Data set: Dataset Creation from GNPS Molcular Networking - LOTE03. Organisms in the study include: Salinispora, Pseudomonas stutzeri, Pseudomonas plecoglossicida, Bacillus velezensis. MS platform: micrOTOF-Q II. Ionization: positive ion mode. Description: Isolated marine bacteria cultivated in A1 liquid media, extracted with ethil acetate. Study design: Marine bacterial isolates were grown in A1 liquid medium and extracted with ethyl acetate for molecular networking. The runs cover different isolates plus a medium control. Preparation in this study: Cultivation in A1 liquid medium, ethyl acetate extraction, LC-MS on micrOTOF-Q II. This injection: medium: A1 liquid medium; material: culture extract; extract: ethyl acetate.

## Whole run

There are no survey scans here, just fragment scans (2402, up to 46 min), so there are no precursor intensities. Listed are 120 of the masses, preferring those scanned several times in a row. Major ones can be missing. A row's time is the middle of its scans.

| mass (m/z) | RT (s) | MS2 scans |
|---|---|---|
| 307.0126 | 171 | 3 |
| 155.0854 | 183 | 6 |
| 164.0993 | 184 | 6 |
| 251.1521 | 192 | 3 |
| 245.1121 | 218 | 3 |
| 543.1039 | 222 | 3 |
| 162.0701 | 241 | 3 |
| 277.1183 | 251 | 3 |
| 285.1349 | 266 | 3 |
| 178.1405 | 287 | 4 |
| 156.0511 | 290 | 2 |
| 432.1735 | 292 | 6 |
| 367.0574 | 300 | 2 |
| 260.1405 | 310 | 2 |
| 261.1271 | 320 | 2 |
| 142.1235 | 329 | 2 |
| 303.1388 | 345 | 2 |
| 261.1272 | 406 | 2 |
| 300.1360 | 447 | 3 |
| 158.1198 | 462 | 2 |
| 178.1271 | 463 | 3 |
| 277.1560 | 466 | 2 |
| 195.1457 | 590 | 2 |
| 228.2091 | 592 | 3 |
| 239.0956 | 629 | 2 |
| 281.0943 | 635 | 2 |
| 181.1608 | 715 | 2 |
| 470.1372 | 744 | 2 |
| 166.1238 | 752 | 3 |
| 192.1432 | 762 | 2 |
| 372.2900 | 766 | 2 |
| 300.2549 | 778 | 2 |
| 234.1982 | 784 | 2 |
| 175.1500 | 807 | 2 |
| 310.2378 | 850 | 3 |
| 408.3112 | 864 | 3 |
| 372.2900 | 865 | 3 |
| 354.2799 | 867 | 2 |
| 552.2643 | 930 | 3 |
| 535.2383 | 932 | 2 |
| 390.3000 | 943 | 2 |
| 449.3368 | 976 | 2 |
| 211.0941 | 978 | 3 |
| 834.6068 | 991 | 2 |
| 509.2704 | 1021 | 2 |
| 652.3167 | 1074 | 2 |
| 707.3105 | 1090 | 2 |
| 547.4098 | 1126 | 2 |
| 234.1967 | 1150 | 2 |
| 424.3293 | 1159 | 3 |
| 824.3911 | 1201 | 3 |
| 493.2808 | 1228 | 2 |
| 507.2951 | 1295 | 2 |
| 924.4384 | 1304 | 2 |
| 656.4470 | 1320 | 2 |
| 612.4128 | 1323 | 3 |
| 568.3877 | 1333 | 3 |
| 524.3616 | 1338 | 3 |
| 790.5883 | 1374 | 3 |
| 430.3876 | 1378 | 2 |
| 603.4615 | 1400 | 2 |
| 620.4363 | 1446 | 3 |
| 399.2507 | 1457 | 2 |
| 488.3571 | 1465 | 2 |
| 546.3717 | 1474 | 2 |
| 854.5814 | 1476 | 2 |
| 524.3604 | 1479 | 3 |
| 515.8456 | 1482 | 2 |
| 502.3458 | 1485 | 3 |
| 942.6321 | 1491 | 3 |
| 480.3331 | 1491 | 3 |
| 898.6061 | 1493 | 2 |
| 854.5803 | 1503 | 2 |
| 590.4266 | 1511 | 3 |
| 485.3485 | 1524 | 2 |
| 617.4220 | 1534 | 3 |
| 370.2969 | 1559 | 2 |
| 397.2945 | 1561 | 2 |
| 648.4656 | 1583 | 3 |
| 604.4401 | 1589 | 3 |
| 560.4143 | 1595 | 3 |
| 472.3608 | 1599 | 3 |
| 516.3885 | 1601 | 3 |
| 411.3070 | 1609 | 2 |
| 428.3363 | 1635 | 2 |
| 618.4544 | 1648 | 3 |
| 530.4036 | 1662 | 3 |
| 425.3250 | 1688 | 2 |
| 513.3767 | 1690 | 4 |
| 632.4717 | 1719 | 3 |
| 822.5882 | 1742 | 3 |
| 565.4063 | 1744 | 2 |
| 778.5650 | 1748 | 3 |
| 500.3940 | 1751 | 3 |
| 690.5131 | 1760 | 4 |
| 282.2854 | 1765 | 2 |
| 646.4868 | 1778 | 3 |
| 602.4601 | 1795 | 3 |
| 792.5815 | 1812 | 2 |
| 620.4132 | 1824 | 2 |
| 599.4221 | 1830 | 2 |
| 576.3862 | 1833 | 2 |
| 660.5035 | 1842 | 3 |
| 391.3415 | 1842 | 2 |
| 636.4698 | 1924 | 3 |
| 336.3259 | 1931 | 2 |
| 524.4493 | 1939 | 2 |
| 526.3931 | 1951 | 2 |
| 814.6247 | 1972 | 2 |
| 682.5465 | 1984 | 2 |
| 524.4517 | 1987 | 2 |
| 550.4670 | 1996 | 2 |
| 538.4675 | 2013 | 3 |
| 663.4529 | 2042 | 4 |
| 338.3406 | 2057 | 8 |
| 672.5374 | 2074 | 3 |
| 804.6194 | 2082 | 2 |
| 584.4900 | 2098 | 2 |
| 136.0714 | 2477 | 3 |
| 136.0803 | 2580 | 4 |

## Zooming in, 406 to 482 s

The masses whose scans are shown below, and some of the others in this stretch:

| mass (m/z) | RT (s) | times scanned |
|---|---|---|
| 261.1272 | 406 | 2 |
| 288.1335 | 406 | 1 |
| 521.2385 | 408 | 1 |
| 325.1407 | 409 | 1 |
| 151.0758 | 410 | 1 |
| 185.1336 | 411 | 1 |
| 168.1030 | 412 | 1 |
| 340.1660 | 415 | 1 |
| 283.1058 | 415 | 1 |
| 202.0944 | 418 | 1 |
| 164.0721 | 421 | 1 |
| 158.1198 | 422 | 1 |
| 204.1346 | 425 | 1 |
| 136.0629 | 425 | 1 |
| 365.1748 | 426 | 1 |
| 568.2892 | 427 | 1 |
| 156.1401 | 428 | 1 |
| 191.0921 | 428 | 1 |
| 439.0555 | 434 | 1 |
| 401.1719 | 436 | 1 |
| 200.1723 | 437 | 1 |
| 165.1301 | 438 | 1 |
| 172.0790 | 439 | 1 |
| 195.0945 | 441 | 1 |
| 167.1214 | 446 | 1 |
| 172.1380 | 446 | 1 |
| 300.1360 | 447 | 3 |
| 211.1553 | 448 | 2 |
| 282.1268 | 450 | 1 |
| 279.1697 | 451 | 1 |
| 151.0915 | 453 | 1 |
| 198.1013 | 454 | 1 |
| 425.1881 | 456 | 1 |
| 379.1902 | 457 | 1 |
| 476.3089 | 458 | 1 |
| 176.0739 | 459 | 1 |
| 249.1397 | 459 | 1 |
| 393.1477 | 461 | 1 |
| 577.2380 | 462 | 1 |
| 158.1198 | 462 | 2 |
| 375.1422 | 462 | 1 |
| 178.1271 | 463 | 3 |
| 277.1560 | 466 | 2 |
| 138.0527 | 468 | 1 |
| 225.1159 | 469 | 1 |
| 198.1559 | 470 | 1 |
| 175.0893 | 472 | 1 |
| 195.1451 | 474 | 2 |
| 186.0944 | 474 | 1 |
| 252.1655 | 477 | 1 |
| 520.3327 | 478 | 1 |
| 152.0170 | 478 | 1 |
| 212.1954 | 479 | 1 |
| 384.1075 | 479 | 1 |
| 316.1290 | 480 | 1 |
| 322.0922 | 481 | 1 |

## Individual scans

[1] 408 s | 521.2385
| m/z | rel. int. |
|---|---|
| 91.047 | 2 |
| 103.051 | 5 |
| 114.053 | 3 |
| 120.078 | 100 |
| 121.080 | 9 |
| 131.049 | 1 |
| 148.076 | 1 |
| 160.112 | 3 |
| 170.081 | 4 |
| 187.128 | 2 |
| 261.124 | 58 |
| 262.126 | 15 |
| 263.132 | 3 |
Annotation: Ion formula C28H33N4O6+; adduct and structure open. Estimated probability 0.98. Class: Carboxylic acids and derivatives.
Peak formulas, by exact mass: 261.124 C14H17N2O3+; 170.081 C8H12NO3+; 103.051 C3H7N2O2+

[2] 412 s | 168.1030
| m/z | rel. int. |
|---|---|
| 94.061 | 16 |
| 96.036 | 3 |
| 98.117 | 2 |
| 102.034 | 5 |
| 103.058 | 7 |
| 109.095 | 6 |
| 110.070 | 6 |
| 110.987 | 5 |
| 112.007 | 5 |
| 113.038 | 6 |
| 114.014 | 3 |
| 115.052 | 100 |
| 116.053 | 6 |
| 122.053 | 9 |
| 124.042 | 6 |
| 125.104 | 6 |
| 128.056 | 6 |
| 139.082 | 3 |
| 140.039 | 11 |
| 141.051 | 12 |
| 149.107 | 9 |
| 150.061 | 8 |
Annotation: Best ion formula, uncertain: C9H14NO2+. This scan alone may not settle the call. Some main peaks are unassigned, so the spectrum may be mixed.

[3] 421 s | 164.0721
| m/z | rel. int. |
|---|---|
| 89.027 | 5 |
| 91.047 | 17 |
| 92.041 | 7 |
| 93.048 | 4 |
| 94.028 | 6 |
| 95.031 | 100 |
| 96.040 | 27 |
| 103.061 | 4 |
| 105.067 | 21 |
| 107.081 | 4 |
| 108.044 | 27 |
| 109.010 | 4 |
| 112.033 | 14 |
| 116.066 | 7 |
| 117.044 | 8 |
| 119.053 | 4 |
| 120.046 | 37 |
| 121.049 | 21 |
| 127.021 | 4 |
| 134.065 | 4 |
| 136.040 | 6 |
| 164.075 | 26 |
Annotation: C9H10NO2+; most likely C9H9NO2 as [M+H]+. No structure assigned. Some main peaks are unassigned, so the spectrum may be mixed.

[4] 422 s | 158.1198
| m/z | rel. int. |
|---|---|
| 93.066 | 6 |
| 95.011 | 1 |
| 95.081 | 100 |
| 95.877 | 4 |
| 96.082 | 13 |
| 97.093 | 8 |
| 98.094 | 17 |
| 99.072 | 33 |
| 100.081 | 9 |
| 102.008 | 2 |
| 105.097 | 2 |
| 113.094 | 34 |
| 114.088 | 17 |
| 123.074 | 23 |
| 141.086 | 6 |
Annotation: Best ion formula, uncertain: C8H16NO2+. Some main peaks are unassigned, so the spectrum may be mixed.

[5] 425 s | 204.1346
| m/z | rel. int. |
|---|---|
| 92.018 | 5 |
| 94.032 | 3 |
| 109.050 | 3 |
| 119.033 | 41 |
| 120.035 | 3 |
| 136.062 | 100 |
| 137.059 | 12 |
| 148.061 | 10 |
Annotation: Ranked ion formulas (unconfirmed): C8H18N3O3+, score 0.33.

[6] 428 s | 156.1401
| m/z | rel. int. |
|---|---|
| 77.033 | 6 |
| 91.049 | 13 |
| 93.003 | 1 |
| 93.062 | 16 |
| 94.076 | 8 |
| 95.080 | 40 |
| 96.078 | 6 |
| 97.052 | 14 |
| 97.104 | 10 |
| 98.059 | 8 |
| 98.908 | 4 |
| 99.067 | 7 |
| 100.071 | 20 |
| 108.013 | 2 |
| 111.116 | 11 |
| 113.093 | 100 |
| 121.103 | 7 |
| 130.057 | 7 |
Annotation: Unknown.

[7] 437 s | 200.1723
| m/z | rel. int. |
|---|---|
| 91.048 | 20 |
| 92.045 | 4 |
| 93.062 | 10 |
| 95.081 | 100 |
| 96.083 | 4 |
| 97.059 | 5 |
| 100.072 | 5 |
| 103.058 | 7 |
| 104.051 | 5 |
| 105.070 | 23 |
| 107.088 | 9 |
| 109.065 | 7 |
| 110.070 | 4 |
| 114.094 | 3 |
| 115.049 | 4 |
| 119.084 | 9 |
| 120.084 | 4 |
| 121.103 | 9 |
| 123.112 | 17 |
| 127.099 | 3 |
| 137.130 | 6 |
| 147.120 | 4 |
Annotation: Unassigned.

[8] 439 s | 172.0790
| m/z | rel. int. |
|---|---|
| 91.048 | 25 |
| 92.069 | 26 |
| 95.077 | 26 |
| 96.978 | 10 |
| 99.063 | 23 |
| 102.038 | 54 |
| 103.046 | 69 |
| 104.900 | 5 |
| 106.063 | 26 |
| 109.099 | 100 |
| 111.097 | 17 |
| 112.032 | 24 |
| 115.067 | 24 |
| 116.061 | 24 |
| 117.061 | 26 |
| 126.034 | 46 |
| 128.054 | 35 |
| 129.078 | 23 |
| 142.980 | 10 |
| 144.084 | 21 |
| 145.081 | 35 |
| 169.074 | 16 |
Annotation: Losses from the precursor: CO to 144.084. By mass alone: 92.069 C3H10NO2+.

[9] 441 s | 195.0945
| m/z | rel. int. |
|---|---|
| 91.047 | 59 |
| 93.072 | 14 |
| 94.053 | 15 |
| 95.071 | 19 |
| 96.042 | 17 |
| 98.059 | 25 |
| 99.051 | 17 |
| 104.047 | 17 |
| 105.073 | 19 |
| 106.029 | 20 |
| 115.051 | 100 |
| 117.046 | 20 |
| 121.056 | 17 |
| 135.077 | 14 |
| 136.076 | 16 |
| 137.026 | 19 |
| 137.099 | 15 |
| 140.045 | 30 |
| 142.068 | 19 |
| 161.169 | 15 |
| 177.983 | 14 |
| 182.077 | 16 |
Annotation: Losses from the precursor: C6H6 to 117.046. By mass alone: 93.072 C7H9+.

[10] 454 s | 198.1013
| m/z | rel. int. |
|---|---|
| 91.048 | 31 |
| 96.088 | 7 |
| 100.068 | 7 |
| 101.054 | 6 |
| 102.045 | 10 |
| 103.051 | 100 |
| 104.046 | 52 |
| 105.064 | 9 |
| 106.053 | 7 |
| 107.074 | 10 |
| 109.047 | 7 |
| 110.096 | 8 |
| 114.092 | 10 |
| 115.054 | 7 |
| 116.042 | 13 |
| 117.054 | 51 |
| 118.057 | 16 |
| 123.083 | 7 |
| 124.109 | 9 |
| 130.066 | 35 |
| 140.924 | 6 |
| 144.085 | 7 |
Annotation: No confident match or formula.

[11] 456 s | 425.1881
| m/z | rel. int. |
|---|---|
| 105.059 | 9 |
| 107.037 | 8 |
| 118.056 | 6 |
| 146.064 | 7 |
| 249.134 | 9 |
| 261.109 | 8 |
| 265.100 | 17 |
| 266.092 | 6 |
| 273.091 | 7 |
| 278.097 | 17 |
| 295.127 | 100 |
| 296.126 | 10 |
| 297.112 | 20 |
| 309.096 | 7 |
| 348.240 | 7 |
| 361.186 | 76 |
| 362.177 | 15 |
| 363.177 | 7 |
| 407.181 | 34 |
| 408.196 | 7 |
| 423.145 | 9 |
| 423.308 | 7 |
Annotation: Unknown.

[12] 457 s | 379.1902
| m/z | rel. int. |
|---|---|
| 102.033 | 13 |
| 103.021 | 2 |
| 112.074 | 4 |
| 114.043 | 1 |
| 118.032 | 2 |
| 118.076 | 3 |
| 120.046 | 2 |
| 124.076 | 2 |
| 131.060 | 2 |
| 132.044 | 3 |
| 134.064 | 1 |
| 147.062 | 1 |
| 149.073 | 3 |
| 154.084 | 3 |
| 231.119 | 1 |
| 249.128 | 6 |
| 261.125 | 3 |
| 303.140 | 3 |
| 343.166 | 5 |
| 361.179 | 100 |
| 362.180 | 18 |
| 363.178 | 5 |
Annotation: Ranked ion formulas (unconfirmed): C16H31N2O6S+, score 0.27. Losses from the precursor: H2O to 361.179.

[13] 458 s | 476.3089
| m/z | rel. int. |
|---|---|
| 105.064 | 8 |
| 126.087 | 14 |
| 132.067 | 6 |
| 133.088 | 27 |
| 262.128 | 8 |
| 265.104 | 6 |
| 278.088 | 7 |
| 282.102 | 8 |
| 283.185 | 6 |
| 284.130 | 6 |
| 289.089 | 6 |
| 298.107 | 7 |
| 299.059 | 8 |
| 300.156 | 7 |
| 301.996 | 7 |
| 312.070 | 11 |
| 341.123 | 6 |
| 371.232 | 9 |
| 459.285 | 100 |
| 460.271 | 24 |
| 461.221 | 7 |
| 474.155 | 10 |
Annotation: No annotation.

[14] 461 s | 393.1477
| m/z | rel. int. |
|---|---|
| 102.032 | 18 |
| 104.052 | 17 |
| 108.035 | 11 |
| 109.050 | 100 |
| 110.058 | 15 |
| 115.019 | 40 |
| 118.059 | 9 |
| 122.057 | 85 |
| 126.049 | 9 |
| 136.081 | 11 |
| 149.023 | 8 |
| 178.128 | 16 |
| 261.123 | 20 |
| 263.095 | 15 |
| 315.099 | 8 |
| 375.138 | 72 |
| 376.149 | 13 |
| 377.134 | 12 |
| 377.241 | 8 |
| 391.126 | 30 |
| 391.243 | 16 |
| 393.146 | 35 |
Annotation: Ranked ion formulas (unconfirmed): C19H25N2O5S+, score 0.21. Losses from the precursor: H2O to 375.138.

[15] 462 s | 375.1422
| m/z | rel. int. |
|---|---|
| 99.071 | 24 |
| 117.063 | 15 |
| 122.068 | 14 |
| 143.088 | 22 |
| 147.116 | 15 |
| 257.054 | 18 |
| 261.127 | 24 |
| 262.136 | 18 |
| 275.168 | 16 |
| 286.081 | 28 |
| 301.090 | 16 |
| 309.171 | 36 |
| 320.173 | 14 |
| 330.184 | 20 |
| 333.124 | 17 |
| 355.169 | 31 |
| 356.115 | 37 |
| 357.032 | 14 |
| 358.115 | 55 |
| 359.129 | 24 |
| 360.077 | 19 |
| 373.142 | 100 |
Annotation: Losses from the precursor: NH3 to 358.115.

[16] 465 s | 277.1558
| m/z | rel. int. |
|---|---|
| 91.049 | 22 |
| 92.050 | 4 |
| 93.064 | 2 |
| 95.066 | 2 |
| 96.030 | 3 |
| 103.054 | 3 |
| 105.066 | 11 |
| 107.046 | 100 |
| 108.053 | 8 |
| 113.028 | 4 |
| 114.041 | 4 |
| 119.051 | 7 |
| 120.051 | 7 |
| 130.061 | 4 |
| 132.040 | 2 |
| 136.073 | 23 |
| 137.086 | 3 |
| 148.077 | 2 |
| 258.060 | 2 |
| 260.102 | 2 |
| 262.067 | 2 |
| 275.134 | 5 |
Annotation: [M+H]+ of C15H20N2O3; probably Cyclo(Tyr-Leu), CC(C)CC1NC(=O)C(Cc2ccc(O)cc2)NC1=O or a near isomer. Estimated probability 0.77. Class: Carboxylic acids and derivatives.
Possible structures for C15H20N2O3 [M+H]+ (probability): Cyclo(Tyr-Leu), CC(C)CC1NC(=O)C(Cc2ccc(O)cc2)NC1=O, p=0.33; CCC(C)C1NC(=O)C(Cc2ccc(O)cc2)NC1=O, p=0.14; not listed, p=0.53
Peak formulas, by exact mass: 119.051 C8H7O+; 107.046 C2H7N2O3+; 105.066 C3H9N2O2+; 91.049 C2H7N2O2+

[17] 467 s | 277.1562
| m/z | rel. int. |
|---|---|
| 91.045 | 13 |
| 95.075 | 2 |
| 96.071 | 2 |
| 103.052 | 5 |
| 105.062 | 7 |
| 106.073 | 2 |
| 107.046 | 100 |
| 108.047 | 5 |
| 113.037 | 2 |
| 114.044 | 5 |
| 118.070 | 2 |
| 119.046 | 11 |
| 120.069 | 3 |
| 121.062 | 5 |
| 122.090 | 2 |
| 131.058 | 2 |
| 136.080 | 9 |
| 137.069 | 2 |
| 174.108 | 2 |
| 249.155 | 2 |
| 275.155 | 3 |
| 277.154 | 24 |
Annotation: [M+H]+ of C15H20N2O3; probably Cyclo(Tyr-Leu), CC(C)CC1NC(=O)C(Cc2ccc(O)cc2)NC1=O or a near isomer. Estimated probability 0.75. Class: Carboxylic acids and derivatives.
Possible structures for C15H20N2O3 [M+H]+ (probability): Cyclo(Tyr-Leu), CC(C)CC1NC(=O)C(Cc2ccc(O)cc2)NC1=O, p=0.32; CCC(C)C1NC(=O)C(Cc2ccc(O)cc2)NC1=O, p=0.14; not listed, p=0.54
Peak formulas, by exact mass: 277.154 precursor; 121.062 C3H9N2O3+; 119.046 C3H7N2O3+; 107.046 C2H7N2O3+; 103.052 C3H7N2O2+

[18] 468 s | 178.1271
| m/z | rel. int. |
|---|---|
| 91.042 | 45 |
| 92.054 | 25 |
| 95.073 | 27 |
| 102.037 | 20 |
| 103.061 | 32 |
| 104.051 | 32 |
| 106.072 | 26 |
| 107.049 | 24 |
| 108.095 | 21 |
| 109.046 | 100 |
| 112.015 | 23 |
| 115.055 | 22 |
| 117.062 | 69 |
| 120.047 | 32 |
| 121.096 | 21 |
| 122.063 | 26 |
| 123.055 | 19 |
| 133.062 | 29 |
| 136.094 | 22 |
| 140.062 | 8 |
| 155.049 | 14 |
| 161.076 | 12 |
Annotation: Losses from the precursor: C4H8 to 122.063. By mass alone: 121.096 C4H13N2O2+.

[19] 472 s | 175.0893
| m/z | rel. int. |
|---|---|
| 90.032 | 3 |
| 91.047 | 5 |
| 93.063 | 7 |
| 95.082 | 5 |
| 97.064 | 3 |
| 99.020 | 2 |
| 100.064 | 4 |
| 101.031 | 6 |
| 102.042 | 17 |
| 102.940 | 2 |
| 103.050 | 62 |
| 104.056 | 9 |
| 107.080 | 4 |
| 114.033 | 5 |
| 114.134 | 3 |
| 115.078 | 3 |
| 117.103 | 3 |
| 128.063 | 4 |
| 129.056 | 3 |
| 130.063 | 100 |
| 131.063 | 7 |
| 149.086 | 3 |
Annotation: Best ion formula, uncertain: C10H11N2O+. This scan alone may not settle the call. Some main peaks are unassigned, so the spectrum may be mixed.

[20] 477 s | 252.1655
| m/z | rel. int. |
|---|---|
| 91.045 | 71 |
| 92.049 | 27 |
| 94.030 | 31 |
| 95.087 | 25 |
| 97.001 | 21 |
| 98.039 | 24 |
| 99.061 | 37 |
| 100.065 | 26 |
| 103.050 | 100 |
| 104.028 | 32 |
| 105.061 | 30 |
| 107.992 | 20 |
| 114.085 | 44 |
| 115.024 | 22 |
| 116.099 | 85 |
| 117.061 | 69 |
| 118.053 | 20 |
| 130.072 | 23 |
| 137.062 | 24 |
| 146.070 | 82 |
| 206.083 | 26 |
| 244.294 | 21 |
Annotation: Not annotated.

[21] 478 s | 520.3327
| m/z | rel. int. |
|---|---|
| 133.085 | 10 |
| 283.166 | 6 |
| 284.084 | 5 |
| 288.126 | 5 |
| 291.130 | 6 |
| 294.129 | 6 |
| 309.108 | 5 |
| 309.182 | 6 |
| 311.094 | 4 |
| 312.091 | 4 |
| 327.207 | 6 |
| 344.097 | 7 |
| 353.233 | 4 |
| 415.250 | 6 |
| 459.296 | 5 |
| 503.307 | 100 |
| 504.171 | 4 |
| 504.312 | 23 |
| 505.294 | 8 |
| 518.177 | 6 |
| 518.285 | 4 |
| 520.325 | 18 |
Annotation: Best ion formula, uncertain: C22H50NO12+. This spectrum alone may not be enough to confirm it. Estimated probability 0.64.
Possible structures for C22H46O12 [M+NH4]+ (probability): undecaethylene glycol, OCCOCCOCCOCCOCCOCCOCCOCCOCCOCCOCCO, p=0.41; not listed, p=0.59
Peak formulas, by exact mass: 503.307 C22H47O12+ loss of NH3; 415.250 C18H39O10+; 133.085 C6H13O3+

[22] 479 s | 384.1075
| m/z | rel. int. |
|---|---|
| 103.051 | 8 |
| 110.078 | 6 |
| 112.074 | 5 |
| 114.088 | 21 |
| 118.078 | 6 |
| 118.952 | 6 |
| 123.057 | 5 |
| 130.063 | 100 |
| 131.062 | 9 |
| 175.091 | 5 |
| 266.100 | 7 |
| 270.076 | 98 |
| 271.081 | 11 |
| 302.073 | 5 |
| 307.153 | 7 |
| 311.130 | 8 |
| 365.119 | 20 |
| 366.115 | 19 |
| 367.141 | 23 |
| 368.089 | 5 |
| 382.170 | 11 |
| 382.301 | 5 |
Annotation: Ranked ion formulas (unconfirmed): C16H22N3O4S2+, score 0.20.

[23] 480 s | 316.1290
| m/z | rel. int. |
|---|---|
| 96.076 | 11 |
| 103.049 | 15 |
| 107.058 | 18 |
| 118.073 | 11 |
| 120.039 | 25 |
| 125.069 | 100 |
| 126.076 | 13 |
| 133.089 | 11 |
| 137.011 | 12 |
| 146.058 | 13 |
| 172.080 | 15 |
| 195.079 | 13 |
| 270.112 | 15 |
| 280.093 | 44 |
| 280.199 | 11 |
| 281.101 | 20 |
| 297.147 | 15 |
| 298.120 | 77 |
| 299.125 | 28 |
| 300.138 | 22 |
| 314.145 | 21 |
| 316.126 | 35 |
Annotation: Best ion formula, uncertain: C16H18N3O4+. This scan alone may not settle the call. Estimated probability 0.81.
Possible structures for C16H17N3O4 [M+H]+ (probability): Asperochramide D, O=C1NC(CC2(O)C(=O)Nc3ccccc32)C(=O)N2CCCC12, p=0.13; Maremycin D2, C=C1NC(=O)C(C(C)C2(O)C(=O)N(C)c3ccccc32)NC1=O, p=0.11; not listed, p=0.76
Peak formulas, by exact mass: 298.120 C16H16N3O3+ loss of H2O; 125.069 C6H9N2O+; 103.049 C3H7N2O2+

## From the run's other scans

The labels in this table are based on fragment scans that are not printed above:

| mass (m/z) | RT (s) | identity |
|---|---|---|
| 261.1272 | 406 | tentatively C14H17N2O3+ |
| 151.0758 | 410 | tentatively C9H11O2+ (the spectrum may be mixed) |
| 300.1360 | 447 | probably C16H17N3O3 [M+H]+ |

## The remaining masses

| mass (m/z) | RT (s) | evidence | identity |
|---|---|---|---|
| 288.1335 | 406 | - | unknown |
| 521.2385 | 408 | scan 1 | C28H33N4O6+ |
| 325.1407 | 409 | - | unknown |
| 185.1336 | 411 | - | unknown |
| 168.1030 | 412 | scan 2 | tentatively C9H14NO2+ (the spectrum may be mixed) |
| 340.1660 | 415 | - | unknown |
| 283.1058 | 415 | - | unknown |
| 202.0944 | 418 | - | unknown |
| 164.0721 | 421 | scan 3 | probably C9H9NO2 [M+H]+ (the spectrum may be mixed) |
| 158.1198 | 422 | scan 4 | tentatively C8H16NO2+ (the spectrum may be mixed) |
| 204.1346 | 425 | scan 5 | unknown |
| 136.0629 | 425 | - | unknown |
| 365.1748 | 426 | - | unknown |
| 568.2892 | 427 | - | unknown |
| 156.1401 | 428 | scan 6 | unknown |
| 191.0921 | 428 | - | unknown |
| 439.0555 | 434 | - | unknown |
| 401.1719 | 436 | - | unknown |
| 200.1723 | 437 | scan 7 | unknown |
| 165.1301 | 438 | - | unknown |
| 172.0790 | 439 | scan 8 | unknown |
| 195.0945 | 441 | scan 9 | unknown |
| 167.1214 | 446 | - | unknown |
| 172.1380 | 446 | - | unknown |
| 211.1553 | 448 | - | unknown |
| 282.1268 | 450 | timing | probably [M+H-H2O]+ of the molecule that gives 300.1360 (C16H17N3O3) |
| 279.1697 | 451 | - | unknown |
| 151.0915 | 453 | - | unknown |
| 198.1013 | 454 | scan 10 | unknown |
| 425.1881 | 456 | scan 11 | unknown |
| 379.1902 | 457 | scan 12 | unknown |
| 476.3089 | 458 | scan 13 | unknown |
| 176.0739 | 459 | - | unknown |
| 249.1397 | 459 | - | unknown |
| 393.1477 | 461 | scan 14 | unknown |
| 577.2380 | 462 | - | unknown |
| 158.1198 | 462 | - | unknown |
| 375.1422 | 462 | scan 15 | unknown |
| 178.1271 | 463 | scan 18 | unknown |
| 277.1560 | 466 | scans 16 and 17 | likely Cyclo(Tyr-Leu) or an isomer, C15H20N2O3 [M+H]+ |
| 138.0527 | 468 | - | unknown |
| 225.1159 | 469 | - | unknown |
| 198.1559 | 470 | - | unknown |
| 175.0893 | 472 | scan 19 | tentatively C10H11N2O+ (the spectrum may be mixed) |
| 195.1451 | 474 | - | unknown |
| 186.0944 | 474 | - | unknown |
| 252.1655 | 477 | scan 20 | unknown |
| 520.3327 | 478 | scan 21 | tentatively C22H50NO12+ |
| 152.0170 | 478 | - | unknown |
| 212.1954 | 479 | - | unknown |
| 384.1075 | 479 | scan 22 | unknown |
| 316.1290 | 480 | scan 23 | tentatively C16H18N3O4+ |
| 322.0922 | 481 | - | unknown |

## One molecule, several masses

- At 447 s, 2 masses probably come from one molecule, C16H17N3O3: 300.1360 [M+H]+ and 282.1268 [M+H-H2O]+.